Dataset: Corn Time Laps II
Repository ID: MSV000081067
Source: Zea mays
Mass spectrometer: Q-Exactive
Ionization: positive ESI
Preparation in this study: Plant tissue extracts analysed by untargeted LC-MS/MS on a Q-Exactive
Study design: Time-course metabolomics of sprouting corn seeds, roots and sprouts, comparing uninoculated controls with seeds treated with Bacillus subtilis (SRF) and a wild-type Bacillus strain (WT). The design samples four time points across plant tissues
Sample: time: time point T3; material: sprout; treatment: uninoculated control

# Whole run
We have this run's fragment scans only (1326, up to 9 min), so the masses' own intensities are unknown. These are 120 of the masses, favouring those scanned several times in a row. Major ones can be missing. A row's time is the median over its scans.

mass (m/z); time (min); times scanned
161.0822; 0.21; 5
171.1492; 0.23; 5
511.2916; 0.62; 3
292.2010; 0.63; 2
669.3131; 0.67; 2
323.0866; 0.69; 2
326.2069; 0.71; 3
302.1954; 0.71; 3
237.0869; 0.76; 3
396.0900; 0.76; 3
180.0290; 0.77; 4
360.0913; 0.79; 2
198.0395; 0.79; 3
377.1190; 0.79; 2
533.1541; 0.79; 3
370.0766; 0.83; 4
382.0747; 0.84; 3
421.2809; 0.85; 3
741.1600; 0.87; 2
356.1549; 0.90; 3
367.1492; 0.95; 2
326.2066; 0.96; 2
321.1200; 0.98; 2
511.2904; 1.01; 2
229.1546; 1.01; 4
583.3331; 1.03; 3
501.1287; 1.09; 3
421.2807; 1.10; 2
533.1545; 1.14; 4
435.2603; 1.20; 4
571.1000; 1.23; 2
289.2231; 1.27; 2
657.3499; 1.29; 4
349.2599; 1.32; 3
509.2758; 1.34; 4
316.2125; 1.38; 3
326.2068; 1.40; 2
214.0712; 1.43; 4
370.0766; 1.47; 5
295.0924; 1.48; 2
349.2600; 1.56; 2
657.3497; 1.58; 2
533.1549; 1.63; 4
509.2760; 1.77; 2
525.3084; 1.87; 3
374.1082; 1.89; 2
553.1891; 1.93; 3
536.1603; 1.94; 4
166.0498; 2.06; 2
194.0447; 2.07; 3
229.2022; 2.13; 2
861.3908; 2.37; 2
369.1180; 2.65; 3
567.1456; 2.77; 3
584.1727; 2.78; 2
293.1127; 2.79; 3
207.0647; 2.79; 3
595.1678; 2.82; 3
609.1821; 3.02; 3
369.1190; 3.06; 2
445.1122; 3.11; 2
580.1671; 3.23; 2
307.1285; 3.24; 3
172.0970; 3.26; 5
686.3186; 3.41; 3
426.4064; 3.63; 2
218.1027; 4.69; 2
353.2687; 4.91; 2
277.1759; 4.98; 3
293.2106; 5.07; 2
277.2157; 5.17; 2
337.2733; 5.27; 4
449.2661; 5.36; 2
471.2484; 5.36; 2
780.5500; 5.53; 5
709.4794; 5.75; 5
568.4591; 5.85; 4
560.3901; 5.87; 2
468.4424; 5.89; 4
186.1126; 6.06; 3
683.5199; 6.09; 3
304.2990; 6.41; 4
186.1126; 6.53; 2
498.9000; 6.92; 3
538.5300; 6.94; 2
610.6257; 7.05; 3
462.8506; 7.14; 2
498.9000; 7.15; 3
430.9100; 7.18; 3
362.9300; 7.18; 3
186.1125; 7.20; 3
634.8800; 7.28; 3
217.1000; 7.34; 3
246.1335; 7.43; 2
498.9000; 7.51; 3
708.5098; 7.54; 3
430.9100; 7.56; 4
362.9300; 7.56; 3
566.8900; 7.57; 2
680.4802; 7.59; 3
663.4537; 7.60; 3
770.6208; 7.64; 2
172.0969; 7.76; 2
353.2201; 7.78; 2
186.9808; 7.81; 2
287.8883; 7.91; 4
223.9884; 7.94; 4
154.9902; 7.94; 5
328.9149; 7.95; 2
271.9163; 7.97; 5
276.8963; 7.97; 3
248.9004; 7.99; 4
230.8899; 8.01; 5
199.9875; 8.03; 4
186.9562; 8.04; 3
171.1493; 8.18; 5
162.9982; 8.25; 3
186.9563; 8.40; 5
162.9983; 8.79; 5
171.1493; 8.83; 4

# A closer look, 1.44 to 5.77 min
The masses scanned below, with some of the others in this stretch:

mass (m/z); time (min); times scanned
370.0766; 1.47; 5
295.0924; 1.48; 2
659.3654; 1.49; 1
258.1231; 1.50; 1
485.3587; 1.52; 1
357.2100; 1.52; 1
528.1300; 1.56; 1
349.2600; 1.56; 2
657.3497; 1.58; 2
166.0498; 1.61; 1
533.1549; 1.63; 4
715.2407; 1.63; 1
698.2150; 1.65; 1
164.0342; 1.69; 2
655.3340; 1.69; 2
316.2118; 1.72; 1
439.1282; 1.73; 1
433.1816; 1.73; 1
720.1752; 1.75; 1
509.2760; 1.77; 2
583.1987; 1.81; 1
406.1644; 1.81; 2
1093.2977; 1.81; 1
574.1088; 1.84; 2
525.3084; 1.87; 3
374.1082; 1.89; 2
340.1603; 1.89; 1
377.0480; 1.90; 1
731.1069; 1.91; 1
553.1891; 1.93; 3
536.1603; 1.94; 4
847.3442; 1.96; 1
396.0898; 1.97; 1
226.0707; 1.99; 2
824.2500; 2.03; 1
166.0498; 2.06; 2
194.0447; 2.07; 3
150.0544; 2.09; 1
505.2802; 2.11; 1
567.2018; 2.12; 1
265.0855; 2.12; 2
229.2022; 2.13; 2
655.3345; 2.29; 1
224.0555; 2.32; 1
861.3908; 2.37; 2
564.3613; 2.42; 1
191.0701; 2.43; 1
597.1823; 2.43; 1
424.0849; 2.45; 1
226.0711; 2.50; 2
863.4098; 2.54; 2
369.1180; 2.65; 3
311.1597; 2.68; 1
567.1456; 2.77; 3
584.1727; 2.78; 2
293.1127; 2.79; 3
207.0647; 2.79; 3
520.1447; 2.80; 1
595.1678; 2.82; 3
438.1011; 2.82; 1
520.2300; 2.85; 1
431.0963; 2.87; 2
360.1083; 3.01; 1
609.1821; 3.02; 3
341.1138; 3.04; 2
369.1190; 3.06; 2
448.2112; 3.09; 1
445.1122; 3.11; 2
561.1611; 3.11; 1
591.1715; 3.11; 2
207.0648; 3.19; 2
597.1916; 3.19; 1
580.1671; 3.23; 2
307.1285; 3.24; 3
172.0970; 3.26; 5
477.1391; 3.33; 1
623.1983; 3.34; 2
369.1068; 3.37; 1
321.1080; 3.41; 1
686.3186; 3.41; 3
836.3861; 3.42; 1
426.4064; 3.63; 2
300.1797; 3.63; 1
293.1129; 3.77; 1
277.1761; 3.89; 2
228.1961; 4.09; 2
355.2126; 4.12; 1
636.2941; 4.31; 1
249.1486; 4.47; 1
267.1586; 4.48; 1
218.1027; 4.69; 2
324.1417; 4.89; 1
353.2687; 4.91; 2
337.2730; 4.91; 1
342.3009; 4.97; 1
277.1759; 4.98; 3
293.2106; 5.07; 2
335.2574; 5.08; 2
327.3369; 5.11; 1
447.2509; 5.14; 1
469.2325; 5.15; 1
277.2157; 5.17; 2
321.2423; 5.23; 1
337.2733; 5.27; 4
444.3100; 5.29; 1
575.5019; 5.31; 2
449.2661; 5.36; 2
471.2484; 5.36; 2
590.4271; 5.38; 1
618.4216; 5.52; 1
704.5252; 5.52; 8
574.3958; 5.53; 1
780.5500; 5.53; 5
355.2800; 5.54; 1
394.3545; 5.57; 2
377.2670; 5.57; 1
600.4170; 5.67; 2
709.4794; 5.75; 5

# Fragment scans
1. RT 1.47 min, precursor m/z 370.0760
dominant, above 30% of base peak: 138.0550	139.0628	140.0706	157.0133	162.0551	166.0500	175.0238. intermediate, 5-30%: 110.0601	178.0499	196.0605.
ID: C15H16NO10+; most likely C15H15NO10 as [M+H]+. No structure assigned. Confidence 0.84.
Assigned peaks:
  110.0601 = C6H8NO+
  138.0550 = C7H8NO2+
  139.0628 = C7H9NO2+•
  140.0706 = C7H10NO2+
  157.0133 = C6H5O5+
  162.0551 = C9H8NO2+
  166.0500 = C8H8NO3+
  175.0238 = C6H7O6+
  178.0499 = C9H8NO3+
  196.0605 = C9H10NO4+

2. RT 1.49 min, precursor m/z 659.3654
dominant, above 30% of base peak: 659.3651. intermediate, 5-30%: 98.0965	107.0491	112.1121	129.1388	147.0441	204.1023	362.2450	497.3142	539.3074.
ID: C34H51N4O9+; most likely C34H50N4O9 as [M+H]+. No structure assigned. Confidence 0.78.
Assigned peaks:
  98.0965 = C6H12N+
  107.0491 = C7H7O+
  112.1121 = C7H14N+
  129.1388 = C7H17N2+
  147.0441 = C9H7O2+
  204.1023 = C12H14NO2+
  539.3074 = C26H43N4O8+
  659.3651 = precursor

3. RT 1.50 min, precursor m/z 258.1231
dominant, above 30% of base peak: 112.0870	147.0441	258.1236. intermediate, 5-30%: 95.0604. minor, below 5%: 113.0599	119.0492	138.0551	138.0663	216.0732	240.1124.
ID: C14H16N3O2+; most likely C14H15N3O2 as [M+H]+. No structure assigned. Confidence 1.00. Likely class: Cinnamic acids and derivatives.
Assigned peaks:
  95.0604 = C5H7N2+
  112.0870 = C5H10N3+
  147.0441 = C9H7O2+
  258.1236 = precursor

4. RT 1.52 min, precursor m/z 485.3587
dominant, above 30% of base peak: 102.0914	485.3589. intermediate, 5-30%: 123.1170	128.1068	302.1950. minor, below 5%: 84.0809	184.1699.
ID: [M+H]+ of C26H48N2O6, probably CC1(C)CC(OC(=O)CCC(=O)OC2CC(C)(C)N(CCO)C(C)(C)C2)CC(C)(C)N1CCO. Confidence 0.72. Likely class: Piperidines.
Assigned peaks:
  102.0914 = C5H12NO+
  123.1170 = C9H15+
  128.1068 = C7H14NO+
  302.1950 = C15H28NO5+ from *OC(=O)CCC(=O)OC1CC(C)(C)N(CCO)C(C)(C)C1
  485.3589 = precursor
Chance of each structure for C26H48N2O6 [M+H]+:
  0.72 CC1(C)CC(OC(=O)CCC(=O)OC2CC(C)(C)N(CCO)C(C)(C)C2)CC(C)(C)N1CCO
  0.04 CCON1C(C)(C)CC(OC(=O)CCC(=O)OC2CC(C)(C)N(OCC)C(C)(C)C2)CC1(C)C
  0.24 not listed

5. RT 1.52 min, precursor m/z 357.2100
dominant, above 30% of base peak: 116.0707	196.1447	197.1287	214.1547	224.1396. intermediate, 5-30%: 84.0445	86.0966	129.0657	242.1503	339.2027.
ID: Small ions: 129.0657 C5H9N2O2+, 116.0707 C5H10NO2+, 86.0966 C5H12N+, 84.0445 C4H6NO+. Possible markers: 86.0966 (leucine or isoleucine immonium), 84.0445 (glutamate or glutamine fragment). No confident formula. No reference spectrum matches.

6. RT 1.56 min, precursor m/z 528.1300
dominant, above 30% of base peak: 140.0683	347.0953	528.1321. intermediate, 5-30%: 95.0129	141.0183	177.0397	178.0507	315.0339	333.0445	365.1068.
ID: C20H27NNaO14+; most likely C20H27NO14 as [M+Na]+. No structure assigned. A better scan would help confirm this. Confidence 0.75.
Assigned peaks:
  95.0129 = C5H3O2+
  140.0683 = C5H11NNaO2+
  141.0183 = C6H5O4+
  177.0397 = C6H9O6+
  178.0507 = C9H8NO3+
  347.0953 = C12H20NaO10+
  528.1321 = precursor
Chance of each structure for C20H27NO14 [M+Na]+:
  0.16 DIBOA + O-Hex-Hex, O=C1C(OC2OC(CO)C(OC3OC(CO)C(O)C(O)C3O)C(O)C2O)Oc2ccccc2N1O
  0.10 O=C1C(OC2OC(COC3OC(CO)C(O)C(O)C3O)C(O)C(O)C2O)Oc2ccccc2N1O (in silico)
  0.74 not listed

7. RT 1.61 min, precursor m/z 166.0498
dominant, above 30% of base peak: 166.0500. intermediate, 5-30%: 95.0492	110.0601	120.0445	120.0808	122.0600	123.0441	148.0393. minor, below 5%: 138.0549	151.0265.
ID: Composition C8H8NO3+; not identified further. Confidence 1.00.
Assigned peaks:
  95.0492 = C6H7O+ loss of C2HNO2
  110.0601 = C6H8NO+ loss of C2O2
  120.0445 = C7H6NO+ loss of CH2O2
  122.0600 = C7H8NO+ loss of CO2
  123.0441 = C7H7O2+ loss of HNCO
  138.0549 = C7H8NO2+ loss of CO
  148.0393 = C8H6NO2+ loss of H2O
  151.0265 = C7H5NO3+•
  166.0500 = precursor

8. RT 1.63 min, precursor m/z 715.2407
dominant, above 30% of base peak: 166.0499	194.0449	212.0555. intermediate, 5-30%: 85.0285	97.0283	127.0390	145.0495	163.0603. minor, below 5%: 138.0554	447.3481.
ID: [M+NH4]+ of C27H39NO20; a weak lead is HMBOA dihexose, COc1ccc2c(c1)OC(OC1OC(CO)C(O)C(OC3OC(CO)C(OC4OC(CO)C(O)C(O)C4O)C(O)C3O)C1O)C(=O)N2O or something close to it. Confidence 0.52. Likely class: Benzoxazines.
Assigned peaks:
  85.0285 = C4H5O2+
  97.0283 = C5H5O2+
  127.0390 = C6H7O3+
  145.0495 = C6H9O4+
  163.0603 = C6H11O5+
  166.0499 = C8H8NO3+
  194.0449 = C9H8NO4+
  212.0555 = C9H10NO5+
Chance of each structure for C27H39NO20 [M+NH4]+:
  0.23 HMBOA dihexose, COc1ccc2c(c1)OC(OC1OC(CO)C(O)C(OC3OC(CO)C(OC4OC(CO)C(O)C(O)C4O)C(O)C3O)C1O)C(=O)N2O
  0.77 not listed

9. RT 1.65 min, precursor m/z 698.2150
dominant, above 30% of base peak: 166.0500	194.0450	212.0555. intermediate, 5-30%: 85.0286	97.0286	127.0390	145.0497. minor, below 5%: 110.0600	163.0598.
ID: Appears at about the same time as scan 8, and together they fit one molecule, C27H39NO20, as [M+NH4]+ there and [M+H]+ here. So this ion is probably C27H40NO20+.
Assigned peaks:
  85.0286 = C4H5O2+
  97.0286 = C5H5O2+
  127.0390 = C6H7O3+
  145.0497 = C6H9O4+
  166.0500 = C8H8NO3+
  194.0450 = C9H8NO4+
  212.0555 = C9H10NO5+

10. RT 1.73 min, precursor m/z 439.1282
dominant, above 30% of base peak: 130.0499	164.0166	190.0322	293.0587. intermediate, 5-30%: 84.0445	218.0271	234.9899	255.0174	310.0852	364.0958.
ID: C18H23N4O7S+; most likely C18H22N4O7S as [M+H]+. No structure assigned. Confidence 0.99. Likely class: Carboxylic acids and derivatives.
Assigned peaks:
  84.0445 = C4H6NO+
  130.0499 = C5H8NO3+
  164.0166 = C8H6NOS+
  190.0322 = C10H8NOS+
  218.0271 = C11H8NO2S+
  234.9899 = C7H7O7S+
  255.0174 = C8H7N4O4S+
  293.0587 = C13H13N2O4S+
  310.0852 = C13H16N3O4S+
  364.0958 = C16H18N3O5S+ loss of C2H5NO2

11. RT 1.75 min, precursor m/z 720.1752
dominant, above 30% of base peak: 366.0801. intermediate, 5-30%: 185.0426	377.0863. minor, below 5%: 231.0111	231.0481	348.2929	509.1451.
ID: Candidate ion formulas, none certain: C30H35NNaO18+ 0.57. Top candidate: [M+Na]+ of C30H35NO18. Assuming C30H35NNaO18+: assigned product ions: 377.0863 C18H17O9+, 366.0801 C14H17NNaO9+, 185.0426 C6H10NaO5+. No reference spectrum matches.

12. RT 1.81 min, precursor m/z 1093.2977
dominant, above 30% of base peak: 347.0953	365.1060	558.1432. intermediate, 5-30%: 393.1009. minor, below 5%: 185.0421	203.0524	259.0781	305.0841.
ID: Composition C42H58N2NaO30+; not identified further. Confidence 0.93.
Assigned peaks:
  347.0953 = C12H20NaO10+
Chance of each structure for C21H29NO15 [2M+Na]+:
  0.07 COc1ccc2c(c1)OC(OC1OC(COC3OC(CO)C(O)C(O)C3O)C(O)C(O)C1O)C(=O)N2O (in silico)
  0.07 COc1ccc2c(c1)OC(OC1OC(CO)C(OC3OC(CO)C(O)C(O)C3O)C(O)C1O)C(=O)N2O (in silico)
  0.86 not listed

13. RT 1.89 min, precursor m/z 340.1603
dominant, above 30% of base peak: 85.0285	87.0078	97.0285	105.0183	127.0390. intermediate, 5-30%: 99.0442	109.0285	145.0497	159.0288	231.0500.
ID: C13H26NO9+; most likely C13H22O9 as [M+NH4]+. No structure assigned. Confidence 0.99.
Assigned peaks:
  85.0285 = C4H5O2+
  87.0078 = C3H3O3+
  97.0285 = C5H5O2+
  99.0442 = C5H7O2+
  105.0183 = C3H5O4+
  109.0285 = C6H5O2+
  127.0390 = C6H7O3+
  145.0497 = C6H9O4+
  159.0288 = C6H7O5+
Chance of each structure for C13H22O9 [M+NH4]+:
  0.11 CCCCOC1OC(COC(=O)CC(=O)O)C(O)C(O)C1O (in silico)
  0.03 CC(C)COC1OC(COC(=O)CC(=O)O)C(O)C(O)C1O (in silico)
  0.86 not listed

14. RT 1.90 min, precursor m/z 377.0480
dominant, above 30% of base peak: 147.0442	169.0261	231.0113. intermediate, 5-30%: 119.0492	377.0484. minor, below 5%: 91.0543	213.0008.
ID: [M+Na]+ of C15H14O10; best candidate, uncertain: O=C(O)CC(O)(C(=O)O)C(OC(=O)C=Cc1ccc(O)cc1)C(=O)O. Confidence 0.61.
Assigned peaks:
  119.0492 = C8H7O+
  147.0442 = C9H7O2+
  169.0261 = C9H6NaO2+
  231.0113 = C6H8NaO8+
  377.0484 = precursor
Chance of each structure for C15H14O10 [M+Na]+:
  0.61 O=C(O)CC(O)(C(=O)O)C(OC(=O)C=Cc1ccc(O)cc1)C(=O)O
  0.39 not listed

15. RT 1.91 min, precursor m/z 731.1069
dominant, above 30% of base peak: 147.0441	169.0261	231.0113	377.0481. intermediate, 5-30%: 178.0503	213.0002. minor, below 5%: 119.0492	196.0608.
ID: Comes out with scan 14, and together they fit one molecule, C15H14O10, as [M+Na]+ there and [2M+Na]+ here. So this ion is probably C30H28NaO20+.
Assigned peaks:
  147.0441 = C9H7O2+
  169.0261 = C9H6NaO2+
  213.0002 = C6H6NaO7+
  231.0113 = C6H8NaO8+
  377.0481 = C15H14NaO10+

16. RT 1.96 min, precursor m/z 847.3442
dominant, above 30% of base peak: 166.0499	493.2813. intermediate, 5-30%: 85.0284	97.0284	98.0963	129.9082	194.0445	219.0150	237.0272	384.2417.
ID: Small ions: 98.0963 C6H12N+, 97.0284 C5H5O2+, 85.0284 C4H5O2+. No confident formula. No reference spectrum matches.

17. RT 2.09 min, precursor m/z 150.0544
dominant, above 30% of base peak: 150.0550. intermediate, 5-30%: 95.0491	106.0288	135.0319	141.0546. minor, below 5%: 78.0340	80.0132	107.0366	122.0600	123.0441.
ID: Composition C8H8NO2+; not identified further. Confidence 0.99.
Assigned peaks:
  80.0132 = C4H2NO+ loss of C4H6O
  95.0491 = C6H7O+ loss of C2HNO
  106.0288 = C6H4NO+ loss of C2H4O
  122.0600 = C7H8NO+ loss of CO
  123.0441 = C7H7O2+ loss of HCN
  135.0319 = C7H5NO2+•
  150.0550 = precursor

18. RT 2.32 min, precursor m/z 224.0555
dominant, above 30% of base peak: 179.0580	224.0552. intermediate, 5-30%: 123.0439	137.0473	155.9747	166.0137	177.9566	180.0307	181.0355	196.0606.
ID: Ion formula probably C10H10NO5+. Confidence 0.82.
Assigned peaks:
  123.0439 = C7H7O2+
  137.0473 = C7H7NO2+•
  166.0137 = C7H4NO4+ loss of C3H6O
  179.0580 = C9H9NO3+•
  196.0606 = C9H10NO4+ loss of CO
  224.0552 = precursor
Chance of each structure for C10H11NO6 [M+H-H2O]+:
  0.09 COc1cc(CC(=O)O)c([N+](=O)[O-])cc1OC
  0.09 2,4-Dihydroxy-7,8-dimethoxy-2H-1,4-benzoxazin-3(4H)-one, COc1ccc2c(c1OC)OC(O)C(=O)N2O
  0.82 not listed

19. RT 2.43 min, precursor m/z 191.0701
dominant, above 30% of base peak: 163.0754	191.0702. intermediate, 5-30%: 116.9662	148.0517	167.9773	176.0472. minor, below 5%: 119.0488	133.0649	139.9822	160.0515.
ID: Composition C11H11O3+; not identified further. Confidence 1.00. Likely class: Cinnamic acids and derivatives.
Assigned peaks:
  119.0488 = C8H7O+ loss of C3H4O2
  133.0649 = C9H9O+ loss of C2H2O2
  148.0517 = C9H8O2+•
  163.0754 = C10H11O2+ loss of CO
  176.0472 = C10H8O3+•
  191.0702 = precursor

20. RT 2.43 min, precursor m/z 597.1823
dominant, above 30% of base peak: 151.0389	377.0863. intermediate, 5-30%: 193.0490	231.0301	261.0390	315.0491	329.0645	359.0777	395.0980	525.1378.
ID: C27H33O15+; most likely C27H32O15 as [M+H]+. No structure assigned. Confidence 0.97.
Assigned peaks:
  151.0389 = C8H7O3+
  193.0490 = C10H9O4+
  261.0390 = C13H9O6+
  315.0491 = C16H11O7+
  329.0645 = C17H13O7+
  359.0777 = C18H15O8+
  377.0863 = C18H17O9+
  395.0980 = C18H19O10+
  525.1378 = C27H25O11+

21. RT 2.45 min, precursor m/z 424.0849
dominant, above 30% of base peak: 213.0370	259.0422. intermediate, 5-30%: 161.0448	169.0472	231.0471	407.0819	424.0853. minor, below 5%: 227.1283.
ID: C16H19NNaO11+; most likely C16H19NO11 as [M+Na]+. No structure assigned. This ion alone may not settle the call. Confidence 0.91.
Assigned peaks:
  161.0448 = C6H9O5+
  169.0472 = C6H10NaO4+
  213.0370 = C7H10NaO6+
  231.0471 = C7H12NaO7+
  259.0422 = C8H12NaO8+
  424.0853 = precursor

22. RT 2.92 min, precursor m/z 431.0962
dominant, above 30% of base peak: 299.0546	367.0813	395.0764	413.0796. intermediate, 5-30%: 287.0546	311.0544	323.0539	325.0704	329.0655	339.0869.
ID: C21H19O10+; most likely C21H18O10 as [M+H]+. No structure assigned. Confidence 0.88. Likely class: Flavonoids.
Assigned peaks:
  287.0546 = C15H11O6+
  299.0546 = C16H11O6+
  311.0544 = C17H11O6+
  323.0539 = C18H11O6+
  325.0704 = C18H13O6+
  329.0655 = C17H13O7+
  339.0869 = C19H15O6+ loss of C2H4O4
  367.0813 = C20H15O7+ loss of CH2O2 + H2O
  395.0764 = C21H15O8+ loss of 2 H2O
Chance of each structure for C21H18O10 [M+H]+:
  0.12 Derhamnosylmaysin, CC1OC(c2c(O)cc3oc(-c4ccc(O)c(O)c4)cc(=O)c3c2O)C(O)C(O)C1=O
  0.88 not listed

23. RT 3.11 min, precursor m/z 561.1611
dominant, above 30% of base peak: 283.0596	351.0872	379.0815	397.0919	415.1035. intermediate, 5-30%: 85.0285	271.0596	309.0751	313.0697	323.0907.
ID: Composition C27H29O13+; not identified further. Confidence 1.00. Likely class: Flavonoids.
Assigned peaks:
  85.0285 = C4H5O2+
  271.0596 = C15H11O5+
  283.0596 = C16H11O5+
  309.0751 = C18H13O5+
  313.0697 = C17H13O6+
  323.0907 = C19H15O5+
  351.0872 = C20H15O6+
  379.0815 = C21H15O7+
  397.0919 = C21H17O8+
  415.1035 = C21H19O9+

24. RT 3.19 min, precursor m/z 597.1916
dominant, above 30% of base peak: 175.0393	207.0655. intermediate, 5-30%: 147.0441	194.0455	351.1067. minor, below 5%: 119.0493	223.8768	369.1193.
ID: C26H33N2O14+; most likely C26H29NO14 as [M+NH4]+. No structure assigned. Confidence 0.92.
Assigned peaks:
  147.0441 = C9H7O2+
  175.0393 = C10H7O3+
  194.0455 = C9H8NO4+
  207.0655 = C11H11O4+
  351.1067 = C17H19O8+

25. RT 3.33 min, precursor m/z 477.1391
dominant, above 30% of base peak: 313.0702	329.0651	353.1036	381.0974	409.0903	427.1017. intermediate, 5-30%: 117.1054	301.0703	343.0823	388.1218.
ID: C23H25O11+; most likely C23H24O11 as [M+H]+. No structure assigned. Confidence 0.97. Likely class: Flavonoids.
Assigned peaks:
  301.0703 = C16H13O6+
  313.0702 = C17H13O6+
  329.0651 = C17H13O7+
  343.0823 = C18H15O7+
  353.1036 = C20H17O6+
  381.0974 = C21H17O7+
  409.0903 = C22H17O8+
  427.1017 = C22H19O9+

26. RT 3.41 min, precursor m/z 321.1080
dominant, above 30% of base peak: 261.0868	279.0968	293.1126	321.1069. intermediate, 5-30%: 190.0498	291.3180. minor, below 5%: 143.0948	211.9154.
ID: C15H17N2O6+; most likely C15H16N2O6 as [M+H]+. No structure assigned. Confidence 0.73.
Assigned peaks:
  190.0498 = C10H8NO3+
  261.0868 = C13H13N2O4+ loss of C2H4O2
  279.0968 = C13H15N2O5+ loss of C2H2O
  293.1126 = C14H17N2O5+ loss of CO
  321.1069 = precursor

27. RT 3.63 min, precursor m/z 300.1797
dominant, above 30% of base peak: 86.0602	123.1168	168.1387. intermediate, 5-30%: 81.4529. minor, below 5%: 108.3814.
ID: Ion formula probably C15H26NO5+. A better scan would help confirm this. Confidence 0.90.
Assigned peaks:
  86.0602 = C4H8NO+
  123.1168 = C9H15+
  168.1387 = C10H18NO+

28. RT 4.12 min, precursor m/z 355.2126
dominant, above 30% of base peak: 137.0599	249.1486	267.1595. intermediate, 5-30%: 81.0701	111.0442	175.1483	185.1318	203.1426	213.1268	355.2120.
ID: Small ions: 111.0442 C6H7O2+, 81.0701 C6H9+. Candidate ion formulas, none certain: C19H31O6+ 0.43. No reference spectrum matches.

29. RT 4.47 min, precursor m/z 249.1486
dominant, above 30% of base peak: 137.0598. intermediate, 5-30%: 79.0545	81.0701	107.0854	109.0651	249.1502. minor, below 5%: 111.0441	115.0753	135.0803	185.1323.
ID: Composition C15H21O3+; not identified further. Confidence 1.00.
Assigned peaks:
  79.0545 = C6H7+
  81.0701 = C6H9+
  107.0854 = C8H11+
  109.0651 = C7H9O+
  115.0753 = C6H11O2+
  137.0598 = C8H9O2+
  249.1502 = precursor

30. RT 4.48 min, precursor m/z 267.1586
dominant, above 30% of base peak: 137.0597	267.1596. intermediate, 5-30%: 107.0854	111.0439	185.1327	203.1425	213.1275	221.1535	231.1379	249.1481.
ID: Composition C15H23O4+; not identified further. Confidence 1.00.
Assigned peaks:
  107.0854 = C8H11+
  111.0439 = C6H7O2+
  137.0597 = C8H9O2+
  185.1327 = C14H17+
  203.1425 = C14H19O+ loss of CH2O2 + H2O
  213.1275 = C15H17O+ loss of 3 H2O
  221.1535 = C14H21O2+ loss of CH2O2
  231.1379 = C15H19O2+ loss of 2 H2O
  249.1481 = C15H21O3+ loss of H2O
  267.1596 = precursor

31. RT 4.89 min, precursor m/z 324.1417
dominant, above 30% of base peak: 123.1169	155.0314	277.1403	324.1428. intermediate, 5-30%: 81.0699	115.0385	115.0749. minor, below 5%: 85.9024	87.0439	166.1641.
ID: C14H23NNaO6+; most likely C14H23NO6 as [M+Na]+. No structure assigned. Confidence 0.96. Likely class: Fatty Acyls.
Assigned peaks:
  81.0699 = C6H9+
  87.0439 = C4H7O2+
  115.0385 = C5H7O3+
  115.0749 = C6H11O2+
  123.1169 = C9H15+
  155.0314 = C5H8NaO4+
  324.1428 = precursor

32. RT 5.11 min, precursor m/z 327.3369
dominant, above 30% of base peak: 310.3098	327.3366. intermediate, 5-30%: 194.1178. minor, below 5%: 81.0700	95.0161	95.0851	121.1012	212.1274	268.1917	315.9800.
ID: C20H43N2O+; most likely C20H42N2O as [M+H]+. No structure assigned. Confidence 0.97. Likely class: Fatty Acyls.
Assigned peaks:
  81.0700 = C6H9+
  95.0851 = C7H11+
  121.1012 = C9H13+
  310.3098 = C20H40NO+ loss of NH3
  327.3366 = precursor

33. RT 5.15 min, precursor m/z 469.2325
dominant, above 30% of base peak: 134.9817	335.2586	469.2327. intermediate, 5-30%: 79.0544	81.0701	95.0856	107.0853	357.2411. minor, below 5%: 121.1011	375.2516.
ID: C22H39NaO7P+; most likely C22H39O7P as [M+Na]+. No structure assigned. Confidence 0.96.
Assigned peaks:
  79.0544 = C6H7+
  81.0701 = C6H9+
  95.0856 = C7H11+
  107.0853 = C8H11+
  121.1011 = C9H13+
  134.9817 = CH5NaO4P+
  335.2586 = C21H35O3+
  375.2516 = C21H36NaO4+ loss of CH3O3P
  469.2327 = precursor

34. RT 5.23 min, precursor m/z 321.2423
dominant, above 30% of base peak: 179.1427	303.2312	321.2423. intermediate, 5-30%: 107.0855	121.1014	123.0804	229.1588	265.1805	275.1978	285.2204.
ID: Composition C20H33O3+; not identified further. Confidence 1.00.
Assigned peaks:
  107.0855 = C8H11+
  121.1014 = C9H13+
  123.0804 = C8H11O+
  179.1427 = C12H19O+
  265.1805 = C16H25O3+ loss of C4H8
  285.2204 = C20H29O+ loss of 2 H2O
  303.2312 = C20H31O2+ loss of H2O
  321.2423 = precursor

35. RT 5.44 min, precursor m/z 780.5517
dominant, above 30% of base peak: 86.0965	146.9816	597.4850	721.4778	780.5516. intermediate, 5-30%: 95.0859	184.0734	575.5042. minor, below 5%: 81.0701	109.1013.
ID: C42H80NNaO8P+; most likely C42H80NO8P as [M+Na]+. No structure assigned. Confidence 0.99.
Assigned peaks:
  81.0701 = C6H9+
  86.0965 = C5H12N+
  95.0859 = C7H11+
  146.9816 = C2H5NaO4P+
  575.5042 = C37H67O4+
  721.4778 = C39H71NaO8P+ loss of C3H9N
  780.5516 = precursor

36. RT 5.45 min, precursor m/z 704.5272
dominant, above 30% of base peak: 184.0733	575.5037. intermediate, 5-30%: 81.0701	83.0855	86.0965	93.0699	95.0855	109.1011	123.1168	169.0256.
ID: Composition C38H75NO8P+; not identified further. Confidence 1.00. Likely class: Glycerophospholipids.
Assigned peaks:
  81.0701 = C6H9+
  83.0855 = C6H11+
  93.0699 = C7H9+
  95.0855 = C7H11+
  109.1011 = C8H13+
  123.1168 = C9H15+
  169.0256 = C4H10O5P+
  184.0733 = C5H15NO4P+
  575.5037 = C37H67O4+

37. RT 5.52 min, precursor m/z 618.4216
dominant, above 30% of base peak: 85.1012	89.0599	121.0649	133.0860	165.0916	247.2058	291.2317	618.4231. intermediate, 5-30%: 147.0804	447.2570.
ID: C32H60NO10+; most likely C32H56O10 as [M+NH4]+. No structure assigned. Confidence 0.97.
Assigned peaks:
  85.1012 = C6H13+
  89.0599 = C4H9O2+
  121.0649 = C8H9O+
  133.0860 = C6H13O3+
  147.0804 = C10H11O+
  165.0916 = C10H13O2+
  247.2058 = C17H27O+
  291.2317 = C19H31O2+
  447.2570 = C22H39O9+
  618.4231 = precursor

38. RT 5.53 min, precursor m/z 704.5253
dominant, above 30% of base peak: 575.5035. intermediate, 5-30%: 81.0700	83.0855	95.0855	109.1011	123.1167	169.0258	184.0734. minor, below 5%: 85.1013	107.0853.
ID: Composition C38H75NO8P+; not identified further. Confidence 1.00. Likely class: Glycerophospholipids.
Assigned peaks:
  81.0700 = C6H9+
  83.0855 = C6H11+
  85.1013 = C6H13+
  95.0855 = C7H11+
  107.0853 = C8H11+
  109.1011 = C8H13+
  123.1167 = C9H15+
  169.0258 = C4H10O5P+
  184.0734 = C5H15NO4P+
  575.5035 = C37H67O4+

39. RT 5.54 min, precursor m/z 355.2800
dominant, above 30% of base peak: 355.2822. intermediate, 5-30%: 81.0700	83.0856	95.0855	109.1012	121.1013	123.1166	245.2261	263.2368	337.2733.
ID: Small ions: 123.1166 C9H15+, 121.1013 C9H13+, 109.1012 C8H13+, 95.0855 C7H11+, 83.0856 C6H11+, 81.0700 C6H9+. No confident formula. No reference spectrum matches. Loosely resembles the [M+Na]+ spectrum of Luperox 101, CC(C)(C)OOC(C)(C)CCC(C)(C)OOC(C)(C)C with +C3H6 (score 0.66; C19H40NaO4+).

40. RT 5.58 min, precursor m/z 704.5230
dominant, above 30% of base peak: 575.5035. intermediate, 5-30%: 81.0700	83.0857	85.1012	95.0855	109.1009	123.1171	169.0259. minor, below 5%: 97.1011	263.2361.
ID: Composition C38H75NO8P+; not identified further. Confidence 1.00. Likely class: Glycerophospholipids.
Assigned peaks:
  81.0700 = C6H9+
  83.0857 = C6H11+
  85.1012 = C6H13+
  95.0855 = C7H11+
  109.1009 = C8H13+
  123.1171 = C9H15+
  169.0259 = C4H10O5P+
  575.5035 = C37H67O4+

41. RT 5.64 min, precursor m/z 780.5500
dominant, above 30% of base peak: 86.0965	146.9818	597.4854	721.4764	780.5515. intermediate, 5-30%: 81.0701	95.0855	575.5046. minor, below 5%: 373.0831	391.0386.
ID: C42H80NNaO8P+; most likely C42H80NO8P as [M+Na]+. No structure assigned. Confidence 0.98. Likely class: Glycerophospholipids.
Assigned peaks:
  81.0701 = C6H9+
  86.0965 = C5H12N+
  95.0855 = C7H11+
  146.9818 = C2H5NaO4P+
  575.5046 = C37H67O4+
  721.4764 = C39H71NaO8P+ loss of C3H9N
  780.5515 = precursor

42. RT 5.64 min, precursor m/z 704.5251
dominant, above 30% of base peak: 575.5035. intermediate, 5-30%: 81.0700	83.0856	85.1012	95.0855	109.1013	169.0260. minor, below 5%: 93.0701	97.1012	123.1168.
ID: Composition C38H75NO8P+; not identified further. Confidence 1.00.
Assigned peaks:
  81.0700 = C6H9+
  83.0856 = C6H11+
  85.1012 = C6H13+
  93.0701 = C7H9+
  95.0855 = C7H11+
  97.1012 = C7H13+
  109.1013 = C8H13+
  123.1168 = C9H15+
  169.0260 = C4H10O5P+
  575.5035 = C37H67O4+

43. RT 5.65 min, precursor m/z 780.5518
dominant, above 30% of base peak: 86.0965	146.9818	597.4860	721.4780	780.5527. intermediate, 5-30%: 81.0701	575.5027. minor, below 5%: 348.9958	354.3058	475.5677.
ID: C42H80NNaO8P+; most likely C42H80NO8P as [M+Na]+. No structure assigned. Confidence 0.97. Likely class: Glycerophospholipids.
Assigned peaks:
  81.0701 = C6H9+
  86.0965 = C5H12N+
  146.9818 = C2H5NaO4P+
  721.4780 = C39H71NaO8P+ loss of C3H9N
  780.5527 = precursor

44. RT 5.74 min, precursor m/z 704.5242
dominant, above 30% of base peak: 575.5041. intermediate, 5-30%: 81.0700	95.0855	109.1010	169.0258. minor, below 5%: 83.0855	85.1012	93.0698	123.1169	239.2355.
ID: Composition C38H75NO8P+; not identified further. Confidence 1.00. Likely class: Glycerophospholipids.
Assigned peaks:
  81.0700 = C6H9+
  95.0855 = C7H11+
  109.1010 = C8H13+
  169.0258 = C4H10O5P+
  575.5041 = C37H67O4+

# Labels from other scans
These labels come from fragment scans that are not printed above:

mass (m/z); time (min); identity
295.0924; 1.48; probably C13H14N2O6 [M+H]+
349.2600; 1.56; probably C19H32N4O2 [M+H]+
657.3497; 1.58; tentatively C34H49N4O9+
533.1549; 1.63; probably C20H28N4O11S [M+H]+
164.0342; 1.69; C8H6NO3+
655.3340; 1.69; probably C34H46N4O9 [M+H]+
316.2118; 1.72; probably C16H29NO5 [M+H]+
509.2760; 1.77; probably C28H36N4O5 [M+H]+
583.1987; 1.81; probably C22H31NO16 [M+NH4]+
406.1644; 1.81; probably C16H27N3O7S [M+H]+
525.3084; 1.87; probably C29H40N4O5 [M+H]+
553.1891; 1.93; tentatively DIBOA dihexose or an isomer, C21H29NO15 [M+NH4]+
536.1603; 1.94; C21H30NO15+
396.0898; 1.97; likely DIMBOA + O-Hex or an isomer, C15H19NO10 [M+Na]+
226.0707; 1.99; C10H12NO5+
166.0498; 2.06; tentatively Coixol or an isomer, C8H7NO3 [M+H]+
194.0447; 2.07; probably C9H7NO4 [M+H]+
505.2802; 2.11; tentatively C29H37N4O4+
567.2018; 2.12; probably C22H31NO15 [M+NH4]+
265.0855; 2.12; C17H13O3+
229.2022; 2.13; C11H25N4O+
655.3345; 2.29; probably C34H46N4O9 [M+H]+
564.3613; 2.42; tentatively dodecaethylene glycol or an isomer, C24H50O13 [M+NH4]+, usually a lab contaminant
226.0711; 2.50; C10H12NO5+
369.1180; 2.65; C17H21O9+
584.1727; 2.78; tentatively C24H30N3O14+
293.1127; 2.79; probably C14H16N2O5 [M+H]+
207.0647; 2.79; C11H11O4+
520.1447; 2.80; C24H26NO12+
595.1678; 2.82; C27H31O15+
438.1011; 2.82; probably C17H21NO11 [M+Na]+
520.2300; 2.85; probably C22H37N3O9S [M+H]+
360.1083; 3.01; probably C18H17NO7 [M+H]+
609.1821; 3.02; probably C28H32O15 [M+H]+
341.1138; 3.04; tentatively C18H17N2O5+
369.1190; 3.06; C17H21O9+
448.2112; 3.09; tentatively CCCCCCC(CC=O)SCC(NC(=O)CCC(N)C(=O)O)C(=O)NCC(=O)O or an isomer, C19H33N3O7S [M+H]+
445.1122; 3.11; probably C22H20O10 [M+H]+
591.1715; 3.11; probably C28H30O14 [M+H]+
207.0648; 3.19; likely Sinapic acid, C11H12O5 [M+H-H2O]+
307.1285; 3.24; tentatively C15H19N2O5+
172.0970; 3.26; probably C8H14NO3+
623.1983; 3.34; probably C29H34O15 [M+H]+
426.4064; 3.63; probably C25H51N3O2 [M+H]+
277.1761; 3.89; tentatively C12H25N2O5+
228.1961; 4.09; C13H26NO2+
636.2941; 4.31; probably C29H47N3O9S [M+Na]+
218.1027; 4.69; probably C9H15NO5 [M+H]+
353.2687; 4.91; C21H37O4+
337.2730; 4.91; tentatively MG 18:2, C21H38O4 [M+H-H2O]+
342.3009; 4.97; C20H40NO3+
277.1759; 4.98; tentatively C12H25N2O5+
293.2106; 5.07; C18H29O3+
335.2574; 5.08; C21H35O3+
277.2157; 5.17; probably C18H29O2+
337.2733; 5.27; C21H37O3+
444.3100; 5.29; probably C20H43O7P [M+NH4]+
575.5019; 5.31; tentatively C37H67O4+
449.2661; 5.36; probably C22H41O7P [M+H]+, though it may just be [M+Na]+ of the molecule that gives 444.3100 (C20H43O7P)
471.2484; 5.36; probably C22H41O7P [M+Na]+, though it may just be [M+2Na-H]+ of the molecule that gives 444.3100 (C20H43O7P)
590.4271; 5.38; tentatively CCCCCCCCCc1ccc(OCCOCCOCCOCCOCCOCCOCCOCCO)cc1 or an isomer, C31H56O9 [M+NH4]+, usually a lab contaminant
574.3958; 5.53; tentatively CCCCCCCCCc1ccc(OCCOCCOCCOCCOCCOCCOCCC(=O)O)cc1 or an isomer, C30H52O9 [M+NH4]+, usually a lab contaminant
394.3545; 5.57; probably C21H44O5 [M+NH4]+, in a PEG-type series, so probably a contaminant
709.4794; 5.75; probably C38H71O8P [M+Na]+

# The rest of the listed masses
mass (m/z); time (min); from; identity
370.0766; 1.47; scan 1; probably C15H15NO10 [M+H]+
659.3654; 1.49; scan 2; probably C34H50N4O9 [M+H]+
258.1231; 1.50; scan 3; probably C14H15N3O2 [M+H]+
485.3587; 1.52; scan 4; likely CC1(C)CC(OC(=O)CCC(=O)OC2CC(C)(C)N(CCO)C(C)(C)C2)CC(C)(C)N1CCO, C26H48N2O6 [M+H]+, usually a lab contaminant
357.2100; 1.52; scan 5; no label
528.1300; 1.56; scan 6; probably C20H27NO14 [M+Na]+
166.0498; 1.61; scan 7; C8H8NO3+
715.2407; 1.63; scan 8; tentatively HMBOA dihexose or an isomer, C27H39NO20 [M+NH4]+
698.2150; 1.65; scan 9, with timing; probably [M+H]+ of the molecule that gives 715.2407 (tentatively HMBOA dihexose or an isomer)
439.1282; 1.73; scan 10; probably C18H22N4O7S [M+H]+
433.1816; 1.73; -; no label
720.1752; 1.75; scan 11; no label
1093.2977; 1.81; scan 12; C42H58N2NaO30+
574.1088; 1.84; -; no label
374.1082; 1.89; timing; probably [M+H]+ of the molecule that gives 396.0898 (likely DIMBOA + O-Hex or an isomer)
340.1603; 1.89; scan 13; probably C13H22O9 [M+NH4]+
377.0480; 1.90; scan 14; tentatively O=C(O)CC(O)(C(=O)O)C(OC(=O)C=Cc1ccc(O)cc1)C(=O)O, C15H14O10 [M+Na]+
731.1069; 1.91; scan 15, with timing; probably [2M+Na]+ of the molecule that gives 377.0480 (C15H14O10)
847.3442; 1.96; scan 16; no label
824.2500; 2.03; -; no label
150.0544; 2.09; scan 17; C8H8NO2+
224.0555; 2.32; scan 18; tentatively C10H10NO5+
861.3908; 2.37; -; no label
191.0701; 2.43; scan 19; C11H11O3+
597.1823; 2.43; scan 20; probably C27H32O15 [M+H]+
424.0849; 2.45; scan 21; probably C16H19NO11 [M+Na]+
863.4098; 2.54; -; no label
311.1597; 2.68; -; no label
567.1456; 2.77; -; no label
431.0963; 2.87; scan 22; probably C21H18O10 [M+H]+
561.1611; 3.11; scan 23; C27H29O13+
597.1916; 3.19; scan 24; probably C26H29NO14 [M+NH4]+
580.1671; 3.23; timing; probably [M+H]+ of the molecule that gives 597.1916 (C26H29NO14)
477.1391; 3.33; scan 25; probably C23H24O11 [M+H]+
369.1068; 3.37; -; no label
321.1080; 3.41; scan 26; probably C15H16N2O6 [M+H]+
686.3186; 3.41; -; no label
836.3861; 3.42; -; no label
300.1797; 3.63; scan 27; tentatively C15H26NO5+
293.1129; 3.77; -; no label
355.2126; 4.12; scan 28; no label
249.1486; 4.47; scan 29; C15H21O3+
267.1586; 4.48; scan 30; C15H23O4+
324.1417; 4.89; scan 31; probably C14H23NO6 [M+Na]+
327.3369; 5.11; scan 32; probably C20H42N2O [M+H]+
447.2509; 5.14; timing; probably [M+H]+ of the molecule that gives 469.2325 (C22H39O7P)
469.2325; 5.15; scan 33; probably C22H39O7P [M+Na]+
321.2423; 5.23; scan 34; C20H33O3+
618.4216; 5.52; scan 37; probably C32H56O10 [M+NH4]+
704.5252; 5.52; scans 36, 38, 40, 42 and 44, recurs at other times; C38H75NO8P+ (perhaps background, or a peak's tail)
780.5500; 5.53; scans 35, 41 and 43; probably C42H80NO8P [M+Na]+
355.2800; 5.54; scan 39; no label
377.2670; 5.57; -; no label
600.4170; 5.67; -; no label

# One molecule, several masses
- At 1.63 min, 2 masses probably come from one molecule, tentatively HMBOA dihexose or an isomer (C27H39NO20): 715.2407 [M+NH4]+ and 698.2150 [M+H]+.
- At 1.90 min, 2 masses probably come from one molecule, tentatively O=C(O)CC(O)(C(=O)O)C(OC(=O)C=Cc1ccc(O)cc1)C(=O)O (C15H14O10): 377.0480 [M+Na]+ and 731.1069 [2M+Na]+.
- At 1.97 min, 2 masses probably come from one molecule, likely DIMBOA + O-Hex or an isomer (C15H19NO10): 396.0898 [M+Na]+ and 374.1082 [M+H]+.
- At 3.19 min, 2 masses probably come from one molecule, C26H29NO14: 597.1916 [M+NH4]+ and 580.1671 [M+H]+.
- At 5.15 min, 2 masses probably come from one molecule, C22H39O7P: 469.2325 [M+Na]+ and 447.2509 [M+H]+.